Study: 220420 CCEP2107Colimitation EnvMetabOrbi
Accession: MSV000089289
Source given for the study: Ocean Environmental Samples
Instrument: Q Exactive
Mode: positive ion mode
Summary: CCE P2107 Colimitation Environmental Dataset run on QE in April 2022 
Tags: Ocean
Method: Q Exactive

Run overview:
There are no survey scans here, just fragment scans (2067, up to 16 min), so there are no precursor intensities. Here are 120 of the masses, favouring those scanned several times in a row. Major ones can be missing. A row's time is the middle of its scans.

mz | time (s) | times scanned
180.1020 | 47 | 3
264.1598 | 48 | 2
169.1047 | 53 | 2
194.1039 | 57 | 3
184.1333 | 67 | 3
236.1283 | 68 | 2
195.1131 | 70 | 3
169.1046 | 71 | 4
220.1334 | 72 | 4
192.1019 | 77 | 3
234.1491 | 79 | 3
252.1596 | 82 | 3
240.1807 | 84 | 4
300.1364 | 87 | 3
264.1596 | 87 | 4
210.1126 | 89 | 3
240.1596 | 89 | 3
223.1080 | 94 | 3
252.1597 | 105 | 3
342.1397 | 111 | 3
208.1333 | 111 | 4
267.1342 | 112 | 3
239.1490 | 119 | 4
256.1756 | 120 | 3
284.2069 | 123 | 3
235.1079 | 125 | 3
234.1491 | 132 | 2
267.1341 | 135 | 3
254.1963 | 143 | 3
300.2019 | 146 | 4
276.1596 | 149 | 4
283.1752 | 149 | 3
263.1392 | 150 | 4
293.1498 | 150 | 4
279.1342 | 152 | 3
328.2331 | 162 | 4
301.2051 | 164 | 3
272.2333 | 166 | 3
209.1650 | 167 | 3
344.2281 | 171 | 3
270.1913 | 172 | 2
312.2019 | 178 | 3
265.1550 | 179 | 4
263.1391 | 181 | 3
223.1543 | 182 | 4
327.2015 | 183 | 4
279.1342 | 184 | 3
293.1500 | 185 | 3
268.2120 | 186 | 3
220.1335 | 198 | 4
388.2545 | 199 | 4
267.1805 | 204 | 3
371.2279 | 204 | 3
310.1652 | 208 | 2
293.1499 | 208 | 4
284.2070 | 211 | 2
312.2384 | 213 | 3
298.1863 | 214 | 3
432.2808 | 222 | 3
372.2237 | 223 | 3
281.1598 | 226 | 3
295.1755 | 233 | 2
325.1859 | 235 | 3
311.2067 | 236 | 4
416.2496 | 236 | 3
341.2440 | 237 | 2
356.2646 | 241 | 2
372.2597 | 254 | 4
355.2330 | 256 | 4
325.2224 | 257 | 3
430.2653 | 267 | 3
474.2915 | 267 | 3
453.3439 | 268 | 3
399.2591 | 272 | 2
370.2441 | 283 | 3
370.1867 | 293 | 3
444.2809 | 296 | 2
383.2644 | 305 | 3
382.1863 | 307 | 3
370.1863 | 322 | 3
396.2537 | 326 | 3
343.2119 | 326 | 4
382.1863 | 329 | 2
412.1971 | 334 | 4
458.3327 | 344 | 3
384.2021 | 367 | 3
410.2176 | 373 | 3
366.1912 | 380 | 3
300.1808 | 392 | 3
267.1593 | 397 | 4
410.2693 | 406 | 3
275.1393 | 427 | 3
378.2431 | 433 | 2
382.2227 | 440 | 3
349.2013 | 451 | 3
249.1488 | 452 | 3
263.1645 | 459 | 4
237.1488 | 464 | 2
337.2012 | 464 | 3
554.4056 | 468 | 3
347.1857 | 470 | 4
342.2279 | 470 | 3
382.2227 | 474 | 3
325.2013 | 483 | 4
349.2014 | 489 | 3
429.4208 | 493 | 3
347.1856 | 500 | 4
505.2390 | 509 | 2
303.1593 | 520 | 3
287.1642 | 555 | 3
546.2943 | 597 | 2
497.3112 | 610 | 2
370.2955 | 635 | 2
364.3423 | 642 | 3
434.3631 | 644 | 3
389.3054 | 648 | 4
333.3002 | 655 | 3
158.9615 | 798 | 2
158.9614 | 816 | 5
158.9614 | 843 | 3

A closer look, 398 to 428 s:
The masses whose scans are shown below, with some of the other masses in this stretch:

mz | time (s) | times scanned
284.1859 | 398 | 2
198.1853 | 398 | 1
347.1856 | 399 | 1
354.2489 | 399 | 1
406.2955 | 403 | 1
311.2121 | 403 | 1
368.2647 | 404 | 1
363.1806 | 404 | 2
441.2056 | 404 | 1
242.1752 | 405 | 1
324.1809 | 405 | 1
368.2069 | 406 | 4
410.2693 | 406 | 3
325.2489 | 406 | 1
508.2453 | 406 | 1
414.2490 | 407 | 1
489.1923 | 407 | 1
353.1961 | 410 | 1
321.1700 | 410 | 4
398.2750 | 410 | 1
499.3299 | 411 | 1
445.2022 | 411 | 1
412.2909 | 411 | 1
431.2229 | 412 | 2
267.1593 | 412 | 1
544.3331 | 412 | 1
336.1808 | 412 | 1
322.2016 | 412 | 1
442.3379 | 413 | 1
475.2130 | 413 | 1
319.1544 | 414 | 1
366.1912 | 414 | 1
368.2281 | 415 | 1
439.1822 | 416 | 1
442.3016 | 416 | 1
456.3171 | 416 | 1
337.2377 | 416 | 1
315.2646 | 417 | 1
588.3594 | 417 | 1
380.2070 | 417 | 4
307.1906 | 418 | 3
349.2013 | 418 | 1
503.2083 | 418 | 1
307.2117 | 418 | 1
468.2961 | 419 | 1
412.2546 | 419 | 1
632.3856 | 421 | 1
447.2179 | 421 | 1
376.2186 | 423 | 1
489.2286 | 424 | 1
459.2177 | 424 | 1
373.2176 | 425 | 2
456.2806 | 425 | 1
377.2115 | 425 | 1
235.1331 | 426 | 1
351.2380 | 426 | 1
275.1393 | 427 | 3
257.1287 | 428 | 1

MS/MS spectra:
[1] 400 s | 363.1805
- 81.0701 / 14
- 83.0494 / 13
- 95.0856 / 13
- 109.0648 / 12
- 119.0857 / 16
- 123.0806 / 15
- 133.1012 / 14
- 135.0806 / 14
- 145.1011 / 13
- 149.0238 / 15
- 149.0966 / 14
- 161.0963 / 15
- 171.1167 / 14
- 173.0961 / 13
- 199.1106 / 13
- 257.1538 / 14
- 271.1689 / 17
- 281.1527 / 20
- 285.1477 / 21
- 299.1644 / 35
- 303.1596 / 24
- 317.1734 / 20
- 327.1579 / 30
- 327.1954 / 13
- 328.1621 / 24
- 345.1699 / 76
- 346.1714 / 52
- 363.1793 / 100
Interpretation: Likely formula C20H26O6 ([M+H]+, ion C20H27O6+). Confidence 0.90.
Annotated peaks:
- 363.1793 C20H27O6+ precursor
- 345.1699 C20H25O5+ (H2O lost)
- 303.1596 C18H23O4+ (C2H4O2 lost)
- 299.1644 C19H23O3+ (CH2O2 + H2O lost)
- 271.1689 C18H23O2+ (C2H4O4 lost)
- 257.1538 C17H21O2+ (C3H6O4 lost)
- 173.0961 C12H13O+ (C8H14O5 lost)
- 171.1167 C13H15+ (C7H12O6 lost)
- 161.0963 C11H13O+
- 149.0966 C10H13O+
- 149.0238 C8H5O3+
- 145.1011 C11H13+
- 135.0806 C9H11O+
- 133.1012 C10H13+
- 123.0806 C8H11O+
- 119.0857 C9H11+
- 109.0648 C7H9O+
- 95.0856 C7H11+
- 83.0494 C5H7O+
- 81.0701 C6H9+

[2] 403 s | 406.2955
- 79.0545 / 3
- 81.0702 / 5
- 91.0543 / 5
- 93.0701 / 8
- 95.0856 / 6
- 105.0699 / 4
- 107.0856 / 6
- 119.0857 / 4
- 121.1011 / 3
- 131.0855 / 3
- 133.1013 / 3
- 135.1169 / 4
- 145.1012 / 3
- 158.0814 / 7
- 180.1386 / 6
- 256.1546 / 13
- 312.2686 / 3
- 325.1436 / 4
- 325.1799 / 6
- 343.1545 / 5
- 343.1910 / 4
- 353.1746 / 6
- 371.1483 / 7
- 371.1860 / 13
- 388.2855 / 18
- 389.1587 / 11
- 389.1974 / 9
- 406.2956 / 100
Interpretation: Likely formula C24H39NO4 ([M+H]+, ion C24H40NO4+). Confidence 0.83.
Annotated peaks:
- 406.2956 C24H40NO4+ precursor
- 388.2855 C24H38NO3+ (H2O lost)
- 312.2686 C22H34N+ (C2H6O4 lost)
- 256.1546 C13H22NO4+ (C11H18 lost)
- 180.1386 C11H18NO+
- 158.0814 C7H12NO3+
- 145.1012 C11H13+
- 135.1169 C10H15+
- 133.1013 C10H13+
- 131.0855 C10H11+
- 119.0857 C9H11+
- 107.0856 C8H11+
- 105.0699 C8H9+
- 95.0856 C7H11+
- 93.0701 C7H9+
- 91.0543 C7H7+
- 81.0702 C6H9+
- 79.0545 C6H7+

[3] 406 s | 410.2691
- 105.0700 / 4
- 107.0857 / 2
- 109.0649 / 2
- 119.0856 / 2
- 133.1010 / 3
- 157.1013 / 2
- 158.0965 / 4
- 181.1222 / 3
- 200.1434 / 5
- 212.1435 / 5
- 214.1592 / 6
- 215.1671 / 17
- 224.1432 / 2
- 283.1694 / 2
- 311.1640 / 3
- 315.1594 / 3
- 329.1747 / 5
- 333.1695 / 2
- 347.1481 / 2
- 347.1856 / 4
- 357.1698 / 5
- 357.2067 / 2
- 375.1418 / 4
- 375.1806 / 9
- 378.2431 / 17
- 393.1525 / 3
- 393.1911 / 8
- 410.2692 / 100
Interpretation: Tentatively COC(=O)C=C1CCC2C3CC=C4C=C(N5CCCC5)CCC4(C)C3C(=O)CC12C or a related isomer (C26H35NO3, [M+H]+). Confidence 0.50.
Annotated peaks:
- 410.2692 C26H36NO3+ precursor
- 378.2431 C25H32NO2+ (CH4O lost)
- 311.1640 C20H23O3+ (C6H13N lost)
- 283.1694 C19H23O2+ (C7H13NO lost)
- 224.1432 C16H18N+ (C10H18O3 lost)
- 215.1671 C15H21N+•
- 214.1592 C15H20N+ (C11H16O3 lost)
- 212.1435 C15H18N+ (C11H18O3 lost)
- 200.1434 C14H18N+
- 181.1222 C11H17O2+
- 158.0965 C11H12N+
- 157.1013 C12H13+
- 133.1010 C10H13+
- 119.0856 C9H11+
- 109.0649 C7H9O+
- 107.0857 C8H11+
- 105.0700 C8H9+
Structure candidates for C26H35NO3 [M+H]+, most likely first:
- COC(=O)C=C1CCC2C3CC=C4C=C(N5CCCC5)CCC4(C)C3C(=O)CC12C (0.16)
- none of these (0.84)

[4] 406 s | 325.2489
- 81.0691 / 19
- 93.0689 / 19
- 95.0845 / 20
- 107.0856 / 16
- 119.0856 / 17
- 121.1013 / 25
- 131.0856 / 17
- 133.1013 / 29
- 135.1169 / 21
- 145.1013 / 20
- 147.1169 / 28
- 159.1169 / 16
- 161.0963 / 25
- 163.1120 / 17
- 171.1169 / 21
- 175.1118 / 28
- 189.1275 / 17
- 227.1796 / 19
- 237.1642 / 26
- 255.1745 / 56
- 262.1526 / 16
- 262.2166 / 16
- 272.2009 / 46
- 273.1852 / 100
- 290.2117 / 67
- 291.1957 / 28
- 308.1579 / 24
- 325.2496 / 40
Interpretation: Ion formula probably C18H33N2O3+. This spectrum alone may not be enough to confirm it. Confidence 0.53.
Annotated peaks:
- 325.2496 C18H33N2O3+ precursor
- 290.2117 C18H28NO2+ (H2O + NH3 lost)
- 272.2009 C18H26NO+ (2 H2O + NH3 lost)
- 262.2166 C17H28NO+ (CH5NO2 lost)
- 227.1796 C17H23+
- 175.1118 C12H15O+
- 171.1169 C13H15+
- 163.1120 C11H15O+ (C7H18N2O2 lost)
- 161.0963 C11H13O+
- 159.1169 C12H15+
- 147.1169 C11H15+ (C7H18N2O3 lost)
- 145.1013 C11H13+
- 135.1169 C10H15+ (C8H18N2O3 lost)
- 133.1013 C10H13+ (C8H20N2O3 lost)
- 131.0856 C10H11+
- 119.0856 C9H11+
- 107.0856 C8H11+
- 81.0691 C6H9+

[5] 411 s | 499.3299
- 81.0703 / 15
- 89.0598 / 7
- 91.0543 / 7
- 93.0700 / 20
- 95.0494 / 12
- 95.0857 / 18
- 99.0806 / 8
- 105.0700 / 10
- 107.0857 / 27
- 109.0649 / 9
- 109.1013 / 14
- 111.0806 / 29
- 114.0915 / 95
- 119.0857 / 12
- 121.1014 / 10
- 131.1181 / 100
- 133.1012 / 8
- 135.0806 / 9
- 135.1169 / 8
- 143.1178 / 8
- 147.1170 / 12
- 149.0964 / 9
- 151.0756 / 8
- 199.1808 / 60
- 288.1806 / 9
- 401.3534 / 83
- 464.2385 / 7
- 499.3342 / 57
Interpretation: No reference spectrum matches. Ranked ion formulas (unconfirmed): C26H48N2O5P+, score 0.67. Assuming C26H48N2O5P+: assigned ions: 401.3534 C26H45N2O+, 199.1808 C11H23N2O+, 151.0756 C9H11O2+, 149.0964 C10H13O+, 147.1170 C11H15+, 143.1178 C7H15N2O+, 135.1169 C10H15+, 135.0806 C9H11O+, 133.1012 C10H13+, 131.1181 C6H15N2O+, 119.0857 C9H11+, 114.0915 C6H12NO+, 111.0806 C7H11O+, 109.1013 C8H13+, 109.0649 C7H9O+, 107.0857 C8H11+, 105.0700 C8H9+, 99.0806 C6H11O+, 95.0857 C7H11+, 95.0494 C6H7O+, 93.0700 C7H9+, 91.0543 C7H7+, 81.0703 C6H9+. Mass differences fit H3PO4 to 401.3534.

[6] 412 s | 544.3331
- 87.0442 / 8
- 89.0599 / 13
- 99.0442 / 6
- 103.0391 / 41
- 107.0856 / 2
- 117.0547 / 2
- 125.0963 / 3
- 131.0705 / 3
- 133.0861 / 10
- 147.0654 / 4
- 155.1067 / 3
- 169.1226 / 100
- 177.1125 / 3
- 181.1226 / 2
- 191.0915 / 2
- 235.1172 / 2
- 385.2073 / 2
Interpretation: Likely formula C24H46O12 ([M+NH4]+, ion C24H50NO12+). Confidence 0.99. Likely class: Carboxylic acids and derivatives.
Annotated peaks:
- 169.1226 C10H17O2+
- 147.0654 C6H11O4+
- 133.0861 C6H13O3+
- 103.0391 C4H7O3+
- 99.0442 C5H7O2+
- 89.0599 C4H9O2+
- 87.0442 C4H7O2+

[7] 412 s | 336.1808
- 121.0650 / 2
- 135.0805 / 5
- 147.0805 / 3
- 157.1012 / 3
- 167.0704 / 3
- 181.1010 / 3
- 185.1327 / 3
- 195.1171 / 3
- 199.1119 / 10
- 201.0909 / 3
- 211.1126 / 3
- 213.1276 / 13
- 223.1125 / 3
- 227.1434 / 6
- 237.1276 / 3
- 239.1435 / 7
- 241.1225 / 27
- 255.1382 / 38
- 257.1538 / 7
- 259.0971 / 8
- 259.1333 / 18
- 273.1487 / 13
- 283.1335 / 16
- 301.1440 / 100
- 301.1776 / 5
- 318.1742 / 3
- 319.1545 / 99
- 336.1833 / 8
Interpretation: Likely formula C18H22O5 ([M+NH4]+, ion C18H26NO5+). Confidence 0.99.
Annotated peaks:
- 336.1833 C18H26NO5+ precursor
- 319.1545 C18H23O5+ (NH3 lost)
- 301.1440 C18H21O4+ (H2O + NH3 lost)
- 283.1335 C18H19O3+ (2 H2O + NH3 lost)
- 273.1487 C17H21O3+ (CH5NO2 lost)
- 259.1333 C16H19O3+ (C2H7NO2 lost)
- 259.0971 C15H15O4+
- 257.1538 C17H21O2+ (CH5NO3 lost)
- 255.1382 C17H19O2+
- 241.1225 C16H17O2+
- 239.1435 C17H19O+
- 227.1434 C16H19O+ (C2H7NO4 lost)
- 213.1276 C15H17O+ (C3H9NO4 lost)
- 199.1119 C14H15O+ (C4H11NO4 lost)
- 135.0805 C9H11O+

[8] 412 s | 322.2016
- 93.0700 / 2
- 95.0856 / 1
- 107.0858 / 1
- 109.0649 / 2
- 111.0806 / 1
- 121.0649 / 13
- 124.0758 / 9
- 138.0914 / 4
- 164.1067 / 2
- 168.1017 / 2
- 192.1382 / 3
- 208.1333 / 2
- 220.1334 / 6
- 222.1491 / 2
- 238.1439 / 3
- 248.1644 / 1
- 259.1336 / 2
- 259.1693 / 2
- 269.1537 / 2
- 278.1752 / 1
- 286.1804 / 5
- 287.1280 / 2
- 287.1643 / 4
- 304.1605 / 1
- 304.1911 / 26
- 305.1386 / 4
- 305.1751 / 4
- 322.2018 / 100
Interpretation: The ion is C18H28NO4+. Confidence 1.00.
Annotated peaks:
- 322.2018 C18H28NO4+ precursor
- 305.1751 C18H25O4+ (NH3 lost)
- 304.1911 C18H26NO3+ (H2O lost)
- 287.1643 C18H23O3+ (H2O + NH3 lost)
- 286.1804 C18H24NO2+ (2 H2O lost)
- 278.1752 C16H24NO3+ (C2H4O lost)
- 269.1537 C18H21O2+ (2 H2O + NH3 lost)
- 259.1693 C17H23O2+ (CH5NO2 lost)
- 259.1336 C16H19O3+
- 248.1644 C15H22NO2+ (C3H6O2 lost)
- 238.1439 C13H20NO3+ (C5H8O lost)
- 222.1491 C13H20NO2+ (C5H8O2 lost)
- 220.1334 C13H18NO2+ (C5H10O2 lost)
- 208.1333 C12H18NO2+ (C6H10O2 lost)
- 192.1382 C12H18NO+ (C6H10O3 lost)
- 168.1017 C9H14NO2+ (C9H14O2 lost)
- 164.1067 C10H14NO+ (C8H14O3 lost)
- 138.0914 C8H12NO+ (C10H16O3 lost)
- 124.0758 C7H10NO+ (C11H18O3 lost)
- 121.0649 C8H9O+
- 111.0806 C7H11O+
- 109.0649 C7H9O+
- 107.0858 C8H11+
- 95.0856 C7H11+
- 93.0700 C7H9+

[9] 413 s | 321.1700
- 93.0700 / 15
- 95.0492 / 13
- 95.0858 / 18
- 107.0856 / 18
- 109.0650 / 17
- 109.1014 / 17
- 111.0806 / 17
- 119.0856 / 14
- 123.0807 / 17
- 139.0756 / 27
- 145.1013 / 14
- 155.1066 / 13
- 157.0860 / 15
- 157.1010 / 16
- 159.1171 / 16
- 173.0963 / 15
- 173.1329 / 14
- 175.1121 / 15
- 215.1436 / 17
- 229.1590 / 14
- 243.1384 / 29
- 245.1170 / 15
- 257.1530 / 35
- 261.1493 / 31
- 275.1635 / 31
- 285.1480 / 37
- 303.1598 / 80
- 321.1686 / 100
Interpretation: Likely formula C18H24O5 ([M+H]+, ion C18H25O5+). Confidence 0.83.
Annotated peaks:
- 321.1686 C18H25O5+ precursor
- 303.1598 C18H23O4+ (H2O lost)
- 285.1480 C18H21O3+ (2 H2O lost)
- 261.1493 C16H21O3+ (C2H4O2 lost)
- 257.1530 C17H21O2+ (CH2O2 + H2O lost)
- 245.1170 C15H17O3+ (C3H8O2 lost)
- 243.1384 C16H19O2+ (C2H6O3 lost)
- 229.1590 C16H21O+ (C2H4O4 lost)
- 215.1436 C15H19O+ (C3H6O4 lost)
- 175.1121 C12H15O+ (C6H10O4 lost)
- 173.1329 C13H17+ (C5H8O5 lost)
- 173.0963 C12H13O+ (C6H12O4 lost)
- 159.1171 C12H15+ (C6H10O5 lost)
- 157.1010 C12H13+ (C6H12O5 lost)
- 157.0860 C8H13O3+ (C10H12O2 lost)
- 155.1066 C9H15O2+ (C9H10O3 lost)
- 145.1013 C11H13+ (C7H12O5 lost)
- 139.0756 C8H11O2+ (C10H14O3 lost)
- 123.0807 C8H11O+ (C10H14O4 lost)
- 119.0856 C9H11+
- 111.0806 C7H11O+
- 109.1014 C8H13+
- 109.0650 C7H9O+
- 107.0856 C8H11+
- 95.0858 C7H11+
- 95.0492 C6H7O+
- 93.0700 C7H9+
Structure candidates, most likely first:
- CC1CC(=O)C2(C)C1CC(=O)C1(C)C3C(=O)OC(C3C)C(O)C21 as [M+H]+ (in silico) (0.05)
- CC12CC(=O)C3C(CCC(=O)C3(C)CCC(=O)O)C1CCC2=O as [M+H]+ (0.04)
- CC1(CC(=O)O)C(=O)CCC2(C)C1CCC(=O)C2(C)CCC(=O)O as [M+H-H2O]+ (0.03)
- none of these (0.88)

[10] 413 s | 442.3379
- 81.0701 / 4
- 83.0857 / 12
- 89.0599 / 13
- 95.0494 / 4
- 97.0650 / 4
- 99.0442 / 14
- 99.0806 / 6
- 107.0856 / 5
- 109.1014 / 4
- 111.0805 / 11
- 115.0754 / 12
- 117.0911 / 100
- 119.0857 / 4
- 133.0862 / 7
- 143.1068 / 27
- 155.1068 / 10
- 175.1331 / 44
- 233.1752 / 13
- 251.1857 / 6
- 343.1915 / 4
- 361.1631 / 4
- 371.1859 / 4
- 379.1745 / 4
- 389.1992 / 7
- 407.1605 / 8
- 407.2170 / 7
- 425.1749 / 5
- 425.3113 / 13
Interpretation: Likely formula C21H44O8 ([M+NH4]+, ion C21H48NO8+). Confidence 0.93. Likely class: Organooxygen compounds.
Annotated peaks:
- 425.3113 C21H45O8+ (NH3 lost)
- 251.1857 C12H27O5+ (C9H21NO3 lost)
- 233.1752 C12H25O4+
- 175.1331 C9H19O3+
- 155.1068 C9H15O2+
- 143.1068 C8H15O2+
- 133.0862 C6H13O3+
- 119.0857 C9H11+
- 117.0911 C6H13O2+
- 115.0754 C6H11O2+
- 111.0805 C7H11O+
- 107.0856 C8H11+
- 99.0806 C6H11O+
- 99.0442 C5H7O2+
- 97.0650 C6H9O+
- 89.0599 C4H9O2+
- 83.0857 C6H11+
- 81.0701 C6H9+

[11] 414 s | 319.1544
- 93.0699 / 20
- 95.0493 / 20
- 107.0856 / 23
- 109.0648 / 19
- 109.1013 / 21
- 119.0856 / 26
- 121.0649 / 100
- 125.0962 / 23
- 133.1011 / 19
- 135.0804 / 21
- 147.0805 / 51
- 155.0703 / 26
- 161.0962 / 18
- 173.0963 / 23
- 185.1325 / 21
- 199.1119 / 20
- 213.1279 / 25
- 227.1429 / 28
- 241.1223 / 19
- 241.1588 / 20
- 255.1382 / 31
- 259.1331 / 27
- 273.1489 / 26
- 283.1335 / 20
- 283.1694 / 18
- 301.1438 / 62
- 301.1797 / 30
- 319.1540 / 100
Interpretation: Appears at about the same time as scan 7, and the two masses fit one molecule, C18H22O5, as [M+NH4]+ there and [M+H]+ here. So this ion is probably C18H23O5+.
Annotated peaks:
- 319.1540 C18H23O5+ precursor
- 301.1438 C18H21O4+ (H2O lost)
- 283.1335 C18H19O3+ (2 H2O lost)
- 273.1489 C17H21O3+ (CH2O2 lost)
- 259.1331 C16H19O3+ (C2H4O2 lost)
- 255.1382 C17H19O2+ (CH2O2 + H2O lost)
- 241.1588 C17H21O+ (CH2O4 lost)
- 241.1223 C16H17O2+ (C2H6O3 lost)
- 227.1429 C16H19O+ (C2H4O4 lost)
- 213.1279 C15H17O+ (C3H6O4 lost)
- 199.1119 C14H15O+ (C4H8O4 lost)
- 185.1325 C14H17+ (C4H6O5 lost)
- 173.0963 C12H13O+ (C6H10O4 lost)
- 161.0962 C11H13O+ (C7H10O4 lost)
- 155.0703 C8H11O3+ (C10H12O2 lost)
- 147.0805 C10H11O+ (C8H12O4 lost)
- 135.0804 C9H11O+ (C9H12O4 lost)
- 133.1011 C10H13+ (C8H10O5 lost)
- 125.0962 C8H13O+ (C10H10O4 lost)
- 121.0649 C8H9O+ (C10H14O4 lost)
- 119.0856 C9H11+
- 109.1013 C8H13+
- 109.0648 C7H9O+
- 107.0856 C8H11+
- 95.0493 C6H7O+
- 93.0699 C7H9+

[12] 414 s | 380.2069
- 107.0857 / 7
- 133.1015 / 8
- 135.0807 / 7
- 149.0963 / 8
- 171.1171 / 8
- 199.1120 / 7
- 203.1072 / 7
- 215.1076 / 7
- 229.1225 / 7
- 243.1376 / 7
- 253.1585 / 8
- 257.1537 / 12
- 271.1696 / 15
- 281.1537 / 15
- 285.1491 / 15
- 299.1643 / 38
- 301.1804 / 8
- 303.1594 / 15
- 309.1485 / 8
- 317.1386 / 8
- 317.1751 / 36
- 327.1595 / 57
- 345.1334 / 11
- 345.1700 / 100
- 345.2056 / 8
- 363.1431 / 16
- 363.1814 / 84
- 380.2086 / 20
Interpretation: Likely formula C20H26O6 ([M+NH4]+, ion C20H30NO6+). Confidence 0.98.
Annotated peaks:
- 380.2086 C20H30NO6+ precursor
- 363.1814 C20H27O6+ (NH3 lost)
- 345.1700 C20H25O5+ (H2O + NH3 lost)
- 327.1595 C20H23O4+ (2 H2O + NH3 lost)
- 317.1751 C19H25O4+ (CH5NO2 lost)
- 317.1386 C18H21O5+
- 309.1485 C20H21O3+
- 303.1594 C18H23O4+ (C2H7NO2 lost)
- 301.1804 C19H25O3+ (CH5NO3 lost)
- 299.1643 C19H23O3+
- 285.1491 C18H21O3+
- 281.1537 C19H21O2+
- 271.1696 C18H23O2+ (C2H7NO4 lost)
- 257.1537 C17H21O2+ (C3H9NO4 lost)
- 253.1585 C18H21O+
- 243.1376 C16H19O2+ (C4H11NO4 lost)
- 229.1225 C15H17O2+ (C5H13NO4 lost)
- 215.1076 C14H15O2+ (C6H15NO4 lost)
- 203.1072 C13H15O2+ (C7H15NO4 lost)
- 199.1120 C14H15O+ (C6H15NO5 lost)
- 171.1171 C13H15+
- 149.0963 C10H13O+
- 135.0807 C9H11O+
- 133.1015 C10H13+
- 107.0857 C8H11+

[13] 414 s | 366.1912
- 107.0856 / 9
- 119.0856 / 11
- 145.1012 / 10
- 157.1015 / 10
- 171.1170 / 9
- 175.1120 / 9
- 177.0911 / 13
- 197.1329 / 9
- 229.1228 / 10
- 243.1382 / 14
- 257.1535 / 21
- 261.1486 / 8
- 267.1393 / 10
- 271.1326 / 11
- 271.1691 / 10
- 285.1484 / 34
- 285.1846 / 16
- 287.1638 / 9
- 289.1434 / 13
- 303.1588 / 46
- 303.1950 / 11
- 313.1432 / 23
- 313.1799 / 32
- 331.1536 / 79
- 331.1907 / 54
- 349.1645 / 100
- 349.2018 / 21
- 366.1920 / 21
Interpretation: Likely formula C19H24O6 ([M+NH4]+, ion C19H28NO6+). Confidence 0.97.
Annotated peaks:
- 366.1920 C19H28NO6+ precursor
- 349.1645 C19H25O6+ (NH3 lost)
- 331.1536 C19H23O5+ (H2O + NH3 lost)
- 313.1432 C19H21O4+ (2 H2O + NH3 lost)
- 303.1588 C18H23O4+ (CH5NO2 lost)
- 289.1434 C17H21O4+ (C2H7NO2 lost)
- 287.1638 C18H23O3+ (CH5NO3 lost)
- 285.1484 C18H21O3+
- 271.1691 C18H23O2+ (CH5NO4 lost)
- 271.1326 C17H19O3+
- 261.1486 C16H21O3+ (C3H7NO3 lost)
- 257.1535 C17H21O2+ (C2H7NO4 lost)
- 243.1382 C16H19O2+ (C3H9NO4 lost)
- 229.1228 C15H17O2+ (C4H11NO4 lost)
- 197.1329 C15H17+ (C4H11NO6 lost)
- 177.0911 C11H13O2+ (C8H15NO4 lost)
- 175.1120 C12H15O+ (C7H13NO5 lost)
- 171.1170 C13H15+ (C6H13NO6 lost)
- 157.1015 C12H13+
- 145.1012 C11H13+
- 119.0856 C9H11+
- 107.0856 C8H11+

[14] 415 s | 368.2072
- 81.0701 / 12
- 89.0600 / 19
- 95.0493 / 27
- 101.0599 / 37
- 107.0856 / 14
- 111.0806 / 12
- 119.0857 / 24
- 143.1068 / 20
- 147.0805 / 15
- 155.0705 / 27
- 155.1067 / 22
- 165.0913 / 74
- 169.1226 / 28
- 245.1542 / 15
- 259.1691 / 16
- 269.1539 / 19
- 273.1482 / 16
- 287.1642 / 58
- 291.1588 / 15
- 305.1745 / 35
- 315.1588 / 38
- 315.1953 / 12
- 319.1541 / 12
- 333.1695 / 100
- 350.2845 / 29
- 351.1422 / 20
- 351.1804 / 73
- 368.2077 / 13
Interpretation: Likely formula C19H26O6 ([M+NH4]+, ion C19H30NO6+). Confidence 0.97.
Annotated peaks:
- 368.2077 C19H30NO6+ precursor
- 351.1804 C19H27O6+ (NH3 lost)
- 333.1695 C19H25O5+ (H2O + NH3 lost)
- 319.1541 C18H23O5+
- 315.1588 C19H23O4+ (2 H2O + NH3 lost)
- 305.1745 C18H25O4+ (CH5NO2 lost)
- 291.1588 C17H23O4+ (C2H7NO2 lost)
- 287.1642 C18H23O3+
- 273.1482 C17H21O3+
- 269.1539 C18H21O2+
- 259.1691 C17H23O2+ (C2H7NO4 lost)
- 245.1542 C16H21O2+ (C3H9NO4 lost)
- 169.1226 C10H17O2+ (C9H13NO4 lost)
- 165.0913 C10H13O2+
- 155.1067 C9H15O2+
- 155.0705 C8H11O3+
- 147.0805 C10H11O+
- 143.1068 C8H15O2+
- 119.0857 C9H11+
- 111.0806 C7H11O+
- 107.0856 C8H11+
- 101.0599 C5H9O2+
- 95.0493 C6H7O+
- 89.0600 C4H9O2+
- 81.0701 C6H9+

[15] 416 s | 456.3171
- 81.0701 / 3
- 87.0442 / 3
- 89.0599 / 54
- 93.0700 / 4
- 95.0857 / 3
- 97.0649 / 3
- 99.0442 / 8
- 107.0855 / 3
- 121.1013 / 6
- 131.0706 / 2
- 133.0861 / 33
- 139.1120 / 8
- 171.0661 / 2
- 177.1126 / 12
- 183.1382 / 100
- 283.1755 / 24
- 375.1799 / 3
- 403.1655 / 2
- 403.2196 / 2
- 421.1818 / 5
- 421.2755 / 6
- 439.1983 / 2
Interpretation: Likely formula C21H42O9 ([M+NH4]+, ion C21H46NO9+). Confidence 0.96. Likely class: Fatty Acyls.
Annotated peaks:
- 283.1755 C12H27O7+ (C9H19NO2 lost)
- 183.1382 C11H19O2+
- 177.1126 C8H17O4+
- 139.1120 C9H15O+
- 133.0861 C6H13O3+
- 99.0442 C5H7O2+
- 89.0599 C4H9O2+

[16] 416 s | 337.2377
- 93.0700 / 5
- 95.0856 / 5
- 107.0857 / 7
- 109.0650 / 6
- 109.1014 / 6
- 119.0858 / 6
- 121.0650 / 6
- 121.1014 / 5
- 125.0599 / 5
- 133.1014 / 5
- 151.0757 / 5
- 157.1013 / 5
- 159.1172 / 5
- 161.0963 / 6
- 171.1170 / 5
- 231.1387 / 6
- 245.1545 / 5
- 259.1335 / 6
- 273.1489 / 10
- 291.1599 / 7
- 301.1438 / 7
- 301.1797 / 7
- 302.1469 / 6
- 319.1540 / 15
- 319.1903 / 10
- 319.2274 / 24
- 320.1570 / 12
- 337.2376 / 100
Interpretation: The ion is C20H33O4+. Confidence 0.99.
Annotated peaks:
- 337.2376 C20H33O4+ precursor
- 319.2274 C20H31O3+ (H2O lost)
- 171.1170 C13H15+
- 161.0963 C11H13O+ (C9H20O3 lost)
- 159.1172 C12H15+ (C8H18O4 lost)
- 157.1013 C12H13+
- 151.0757 C9H11O2+ (C11H22O2 lost)
- 133.1014 C10H13+
- 125.0599 C7H9O2+
- 121.0650 C8H9O+
- 119.0858 C9H11+
- 109.1014 C8H13+
- 109.0650 C7H9O+
- 107.0857 C8H11+
- 95.0856 C7H11+
- 93.0700 C7H9+

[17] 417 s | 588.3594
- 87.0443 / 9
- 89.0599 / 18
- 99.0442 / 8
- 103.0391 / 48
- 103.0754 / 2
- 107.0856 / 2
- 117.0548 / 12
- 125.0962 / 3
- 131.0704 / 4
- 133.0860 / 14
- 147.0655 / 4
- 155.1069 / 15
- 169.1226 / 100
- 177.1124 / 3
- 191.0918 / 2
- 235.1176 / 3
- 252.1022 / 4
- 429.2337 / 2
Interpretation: Likely formula C26H50O13 ([M+NH4]+, ion C26H54NO13+). Confidence 0.96.
Annotated peaks:
- 252.1022 C16H14NO2+
- 169.1226 C10H17O2+
- 155.1069 C9H15O2+
- 147.0655 C6H11O4+
- 133.0860 C6H13O3+
- 131.0704 C6H11O3+
- 117.0548 C5H9O3+
- 103.0391 C4H7O3+
- 99.0442 C5H7O2+
- 89.0599 C4H9O2+
- 87.0443 C4H7O2+

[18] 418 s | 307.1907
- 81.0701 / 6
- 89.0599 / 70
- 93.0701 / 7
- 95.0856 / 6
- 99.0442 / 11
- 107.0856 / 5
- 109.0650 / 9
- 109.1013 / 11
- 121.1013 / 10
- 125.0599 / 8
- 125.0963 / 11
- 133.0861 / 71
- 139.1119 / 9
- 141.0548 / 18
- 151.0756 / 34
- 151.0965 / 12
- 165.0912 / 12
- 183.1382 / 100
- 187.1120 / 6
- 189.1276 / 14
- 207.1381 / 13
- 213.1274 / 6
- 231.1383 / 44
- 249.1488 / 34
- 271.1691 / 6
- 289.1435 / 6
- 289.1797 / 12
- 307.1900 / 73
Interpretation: The ion is C18H27O4+. Confidence 0.98.
Annotated peaks:
- 307.1900 C18H27O4+ precursor
- 289.1797 C18H25O3+ (H2O lost)
- 271.1691 C18H23O2+ (2 H2O lost)
- 249.1488 C15H21O3+ (C3H6O lost)
- 231.1383 C15H19O2+ (C3H8O2 lost)
- 213.1274 C15H17O+
- 207.1381 C13H19O2+ (C5H8O2 lost)
- 189.1276 C13H17O+ (C5H10O3 lost)
- 187.1120 C13H15O+ (C5H12O3 lost)
- 183.1382 C11H19O2+ (C7H8O2 lost)
- 165.0912 C10H13O2+ (C8H14O2 lost)
- 151.0965 C6H15O4+ (C12H12 lost)
- 151.0756 C9H11O2+ (C9H16O2 lost)
- 141.0548 C7H9O3+ (C11H18O lost)
- 139.1119 C9H15O+ (C9H12O3 lost)
- 125.0963 C8H13O+ (C10H14O3 lost)
- 125.0599 C7H9O2+ (C11H18O2 lost)
- 109.1013 C8H13+ (C10H14O4 lost)
- 109.0650 C7H9O+ (C11H18O3 lost)
- 107.0856 C8H11+
- 99.0442 C5H7O2+
- 95.0856 C7H11+
- 93.0701 C7H9+
- 81.0701 C6H9+

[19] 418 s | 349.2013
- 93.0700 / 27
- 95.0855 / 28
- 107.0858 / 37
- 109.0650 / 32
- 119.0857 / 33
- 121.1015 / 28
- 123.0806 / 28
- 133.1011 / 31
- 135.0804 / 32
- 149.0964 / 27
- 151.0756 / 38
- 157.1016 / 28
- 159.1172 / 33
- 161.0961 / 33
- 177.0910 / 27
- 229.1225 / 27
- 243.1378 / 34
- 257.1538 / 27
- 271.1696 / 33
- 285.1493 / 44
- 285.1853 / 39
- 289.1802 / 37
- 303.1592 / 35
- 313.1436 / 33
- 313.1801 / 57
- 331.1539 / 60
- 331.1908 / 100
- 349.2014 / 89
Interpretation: The ion is C20H29O5+. Confidence 1.00.
Annotated peaks:
- 349.2014 C20H29O5+ precursor
- 331.1908 C20H27O4+ (H2O lost)
- 313.1801 C20H25O3+ (2 H2O lost)
- 303.1592 C18H23O4+ (C2H6O lost)
- 289.1802 C18H25O3+ (C2H4O2 lost)
- 285.1853 C19H25O2+ (CH2O2 + H2O lost)
- 285.1493 C18H21O3+
- 271.1696 C18H23O2+ (C2H6O3 lost)
- 257.1538 C17H21O2+ (C3H8O3 lost)
- 243.1378 C16H19O2+ (C4H10O3 lost)
- 229.1225 C15H17O2+ (C5H12O3 lost)
- 177.0910 C11H13O2+ (C9H16O3 lost)
- 161.0961 C11H13O+ (C9H16O4 lost)
- 159.1172 C12H15+ (C8H14O5 lost)
- 157.1016 C12H13+ (C8H16O5 lost)
- 151.0756 C9H11O2+ (C11H18O3 lost)
- 149.0964 C10H13O+
- 135.0804 C9H11O+
- 133.1011 C10H13+
- 123.0806 C8H11O+
- 119.0857 C9H11+
- 109.0650 C7H9O+
- 107.0858 C8H11+
- 95.0855 C7H11+
- 93.0700 C7H9+

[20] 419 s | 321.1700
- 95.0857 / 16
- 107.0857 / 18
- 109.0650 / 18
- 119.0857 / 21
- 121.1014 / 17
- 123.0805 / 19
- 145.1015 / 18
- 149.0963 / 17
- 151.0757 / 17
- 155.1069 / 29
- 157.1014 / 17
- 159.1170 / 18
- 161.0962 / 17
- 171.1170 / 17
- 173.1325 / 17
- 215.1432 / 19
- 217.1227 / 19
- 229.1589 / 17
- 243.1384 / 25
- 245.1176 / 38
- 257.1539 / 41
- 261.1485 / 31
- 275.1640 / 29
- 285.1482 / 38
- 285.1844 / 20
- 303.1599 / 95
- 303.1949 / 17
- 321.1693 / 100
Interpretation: The ion is C18H25O5+. Confidence 0.99.
Annotated peaks:
- 321.1693 C18H25O5+ precursor
- 303.1599 C18H23O4+ (H2O lost)
- 285.1482 C18H21O3+ (2 H2O lost)
- 275.1640 C17H23O3+ (CH2O2 lost)
- 261.1485 C16H21O3+ (C2H4O2 lost)
- 257.1539 C17H21O2+ (CH2O2 + H2O lost)
- 245.1176 C15H17O3+ (C3H8O2 lost)
- 243.1384 C16H19O2+ (C2H6O3 lost)
- 229.1589 C16H21O+ (C2H4O4 lost)
- 217.1227 C14H17O2+ (C4H8O3 lost)
- 215.1432 C15H19O+ (C3H6O4 lost)
- 173.1325 C13H17+ (C5H8O5 lost)
- 171.1170 C13H15+ (C5H10O5 lost)
- 161.0962 C11H13O+ (C7H12O4 lost)
- 159.1170 C12H15+ (C6H10O5 lost)
- 157.1014 C12H13+ (C6H12O5 lost)
- 155.1069 C9H15O2+ (C9H10O3 lost)
- 151.0757 C9H11O2+ (C9H14O3 lost)
- 149.0963 C10H13O+ (C8H12O4 lost)
- 145.1015 C11H13+ (C7H12O5 lost)
- 123.0805 C8H11O+ (C10H14O4 lost)
- 119.0857 C9H11+
- 109.0650 C7H9O+
- 107.0857 C8H11+
- 95.0857 C7H11+

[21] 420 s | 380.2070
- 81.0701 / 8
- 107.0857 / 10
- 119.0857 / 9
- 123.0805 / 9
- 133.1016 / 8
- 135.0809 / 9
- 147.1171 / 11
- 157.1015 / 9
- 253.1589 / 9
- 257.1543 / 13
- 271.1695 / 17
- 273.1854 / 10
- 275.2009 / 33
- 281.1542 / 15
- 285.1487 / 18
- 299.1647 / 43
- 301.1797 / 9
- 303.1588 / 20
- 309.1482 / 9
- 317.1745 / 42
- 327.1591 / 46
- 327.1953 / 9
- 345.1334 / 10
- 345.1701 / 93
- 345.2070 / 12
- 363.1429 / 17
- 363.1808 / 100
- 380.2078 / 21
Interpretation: Likely formula C20H26O6 ([M+NH4]+, ion C20H30NO6+). Confidence 0.97.
Annotated peaks:
- 380.2078 C20H30NO6+ precursor
- 363.1808 C20H27O6+ (NH3 lost)
- 345.1701 C20H25O5+ (H2O + NH3 lost)
- 327.1591 C20H23O4+ (2 H2O + NH3 lost)
- 317.1745 C19H25O4+ (CH5NO2 lost)
- 309.1482 C20H21O3+
- 303.1588 C18H23O4+ (C2H7NO2 lost)
- 301.1797 C19H25O3+ (CH5NO3 lost)
- 299.1647 C19H23O3+
- 285.1487 C18H21O3+
- 281.1542 C19H21O2+
- 275.2009 C18H27O2+ (C2H3NO4 lost)
- 273.1854 C18H25O2+ (C2H5NO4 lost)
- 271.1695 C18H23O2+ (C2H7NO4 lost)
- 257.1543 C17H21O2+ (C3H9NO4 lost)
- 253.1589 C18H21O+
- 157.1015 C12H13+
- 147.1171 C11H15+
- 135.0809 C9H11O+
- 133.1016 C10H13+
- 123.0805 C8H11O+
- 119.0857 C9H11+
- 107.0857 C8H11+
- 81.0701 C6H9+

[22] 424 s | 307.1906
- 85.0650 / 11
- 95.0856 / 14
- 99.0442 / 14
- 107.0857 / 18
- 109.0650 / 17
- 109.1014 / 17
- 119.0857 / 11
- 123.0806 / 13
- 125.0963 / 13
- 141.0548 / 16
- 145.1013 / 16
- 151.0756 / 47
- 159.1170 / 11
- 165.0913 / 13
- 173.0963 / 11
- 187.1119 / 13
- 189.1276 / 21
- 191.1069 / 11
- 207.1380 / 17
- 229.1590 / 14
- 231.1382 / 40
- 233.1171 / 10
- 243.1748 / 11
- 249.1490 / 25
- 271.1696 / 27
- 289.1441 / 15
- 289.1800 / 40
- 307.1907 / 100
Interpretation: The ion is C18H27O4+. Confidence 0.98.
Annotated peaks:
- 307.1907 C18H27O4+ precursor
- 289.1800 C18H25O3+ (H2O lost)
- 271.1696 C18H23O2+ (2 H2O lost)
- 249.1490 C15H21O3+ (C3H6O lost)
- 243.1748 C17H23O+ (CH2O2 + H2O lost)
- 233.1171 C14H17O3+ (C4H10O lost)
- 231.1382 C15H19O2+ (C3H8O2 lost)
- 229.1590 C16H21O+ (C2H6O3 lost)
- 207.1380 C13H19O2+ (C5H8O2 lost)
- 191.1069 C12H15O2+ (C6H12O2 lost)
- 189.1276 C13H17O+ (C5H10O3 lost)
- 187.1119 C13H15O+ (C5H12O3 lost)
- 173.0963 C12H13O+ (C6H14O3 lost)
- 165.0913 C10H13O2+ (C8H14O2 lost)
- 159.1170 C12H15+ (C6H12O4 lost)
- 151.0756 C9H11O2+ (C9H16O2 lost)
- 145.1013 C11H13+ (C7H14O4 lost)
- 141.0548 C7H9O3+ (C11H18O lost)
- 125.0963 C8H13O+ (C10H14O3 lost)
- 123.0806 C8H11O+ (C10H16O3 lost)
- 119.0857 C9H11+ (C9H16O4 lost)
- 109.1014 C8H13+ (C10H14O4 lost)
- 109.0650 C7H9O+ (C11H18O3 lost)
- 107.0857 C8H11+
- 99.0442 C5H7O2+
- 95.0856 C7H11+
- 85.0650 C5H9O+

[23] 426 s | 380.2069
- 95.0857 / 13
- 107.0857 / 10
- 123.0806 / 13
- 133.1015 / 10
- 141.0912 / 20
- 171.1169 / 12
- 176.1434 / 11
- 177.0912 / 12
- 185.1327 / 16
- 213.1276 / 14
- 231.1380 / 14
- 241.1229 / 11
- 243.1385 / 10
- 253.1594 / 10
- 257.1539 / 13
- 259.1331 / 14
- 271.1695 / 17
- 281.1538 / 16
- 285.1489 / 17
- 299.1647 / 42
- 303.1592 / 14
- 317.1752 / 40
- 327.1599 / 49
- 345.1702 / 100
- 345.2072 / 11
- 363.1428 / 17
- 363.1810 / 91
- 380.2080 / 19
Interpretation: Likely formula C20H26O6 ([M+NH4]+, ion C20H30NO6+). Confidence 0.96.
Annotated peaks:
- 380.2080 C20H30NO6+ precursor
- 363.1810 C20H27O6+ (NH3 lost)
- 345.1702 C20H25O5+ (H2O + NH3 lost)
- 327.1599 C20H23O4+ (2 H2O + NH3 lost)
- 317.1752 C19H25O4+ (CH5NO2 lost)
- 303.1592 C18H23O4+ (C2H7NO2 lost)
- 299.1647 C19H23O3+
- 285.1489 C18H21O3+
- 281.1538 C19H21O2+
- 271.1695 C18H23O2+ (C2H7NO4 lost)
- 259.1331 C16H19O3+ (C4H11NO3 lost)
- 257.1539 C17H21O2+ (C3H9NO4 lost)
- 253.1594 C18H21O+
- 243.1385 C16H19O2+ (C4H11NO4 lost)
- 231.1380 C15H19O2+ (C5H11NO4 lost)
- 213.1276 C15H17O+ (C5H13NO5 lost)
- 185.1327 C14H17+ (C6H13NO6 lost)
- 177.0912 C11H13O2+
- 176.1434 C12H18N+
- 171.1169 C13H15+
- 141.0912 C8H13O2+
- 133.1015 C10H13+
- 123.0806 C8H11O+
- 107.0857 C8H11+
- 95.0857 C7H11+

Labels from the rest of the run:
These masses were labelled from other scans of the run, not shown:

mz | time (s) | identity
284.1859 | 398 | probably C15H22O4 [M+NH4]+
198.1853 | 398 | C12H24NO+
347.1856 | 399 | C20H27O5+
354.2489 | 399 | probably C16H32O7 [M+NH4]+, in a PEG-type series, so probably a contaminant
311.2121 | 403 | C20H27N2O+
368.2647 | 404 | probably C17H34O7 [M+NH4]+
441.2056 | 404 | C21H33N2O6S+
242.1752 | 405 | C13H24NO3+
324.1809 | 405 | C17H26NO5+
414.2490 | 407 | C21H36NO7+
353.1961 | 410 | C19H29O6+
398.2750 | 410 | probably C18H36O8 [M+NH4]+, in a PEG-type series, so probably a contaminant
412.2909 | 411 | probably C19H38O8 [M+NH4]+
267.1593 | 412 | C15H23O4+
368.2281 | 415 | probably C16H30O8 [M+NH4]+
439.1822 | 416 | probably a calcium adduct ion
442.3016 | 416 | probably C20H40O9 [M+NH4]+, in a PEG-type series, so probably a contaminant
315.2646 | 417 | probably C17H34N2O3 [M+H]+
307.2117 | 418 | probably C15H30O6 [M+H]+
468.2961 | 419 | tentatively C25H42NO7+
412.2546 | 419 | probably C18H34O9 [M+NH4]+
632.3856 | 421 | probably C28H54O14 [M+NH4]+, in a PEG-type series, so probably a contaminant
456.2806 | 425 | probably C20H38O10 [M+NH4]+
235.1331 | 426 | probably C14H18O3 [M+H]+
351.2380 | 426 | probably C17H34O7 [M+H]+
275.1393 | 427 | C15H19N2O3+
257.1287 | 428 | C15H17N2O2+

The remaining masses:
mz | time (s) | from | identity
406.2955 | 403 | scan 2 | probably C24H39NO4 [M+H]+
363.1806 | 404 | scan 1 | probably C20H26O6 [M+H]+
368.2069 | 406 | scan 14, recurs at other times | probably C19H26O6 [M+NH4]+ (perhaps background, or a peak's tail)
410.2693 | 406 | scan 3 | tentatively COC(=O)C=C1CCC2C3CC=C4C=C(N5CCCC5)CCC4(C)C3C(=O)CC12C or an isomer, C26H35NO3 [M+H]+
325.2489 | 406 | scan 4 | tentatively C18H33N2O3+
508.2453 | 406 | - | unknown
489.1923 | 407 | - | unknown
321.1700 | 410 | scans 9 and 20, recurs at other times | probably C18H24O5 [M+H]+ (perhaps background, or a peak's tail)
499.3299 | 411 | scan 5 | unknown
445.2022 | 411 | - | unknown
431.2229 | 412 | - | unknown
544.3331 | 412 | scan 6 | probably C24H46O12 [M+NH4]+, in a PEG-type series, so probably a contaminant
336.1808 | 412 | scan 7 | probably C18H22O5 [M+NH4]+
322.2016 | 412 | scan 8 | C18H28NO4+
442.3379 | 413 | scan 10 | probably C21H44O8 [M+NH4]+
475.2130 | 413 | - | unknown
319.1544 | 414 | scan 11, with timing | probably [M+H]+ of the molecule that gives 336.1808 (C18H22O5)
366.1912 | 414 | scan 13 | probably C19H24O6 [M+NH4]+
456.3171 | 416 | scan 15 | probably C21H42O9 [M+NH4]+
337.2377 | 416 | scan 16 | C20H33O4+
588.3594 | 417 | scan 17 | probably C26H50O13 [M+NH4]+, in a PEG-type series, so probably a contaminant
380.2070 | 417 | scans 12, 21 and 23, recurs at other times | probably C20H26O6 [M+NH4]+ (perhaps background, or a peak's tail)
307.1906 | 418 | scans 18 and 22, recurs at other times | C18H27O4+ (perhaps background, or a peak's tail)
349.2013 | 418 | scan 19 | C20H29O5+
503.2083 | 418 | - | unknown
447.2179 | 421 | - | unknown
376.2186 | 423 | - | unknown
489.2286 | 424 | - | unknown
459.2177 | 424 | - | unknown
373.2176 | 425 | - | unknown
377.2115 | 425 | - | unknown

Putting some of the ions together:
- At 412 s, 2 masses probably come from one molecule, C18H22O5: 336.1808 [M+NH4]+ and 319.1544 [M+H]+.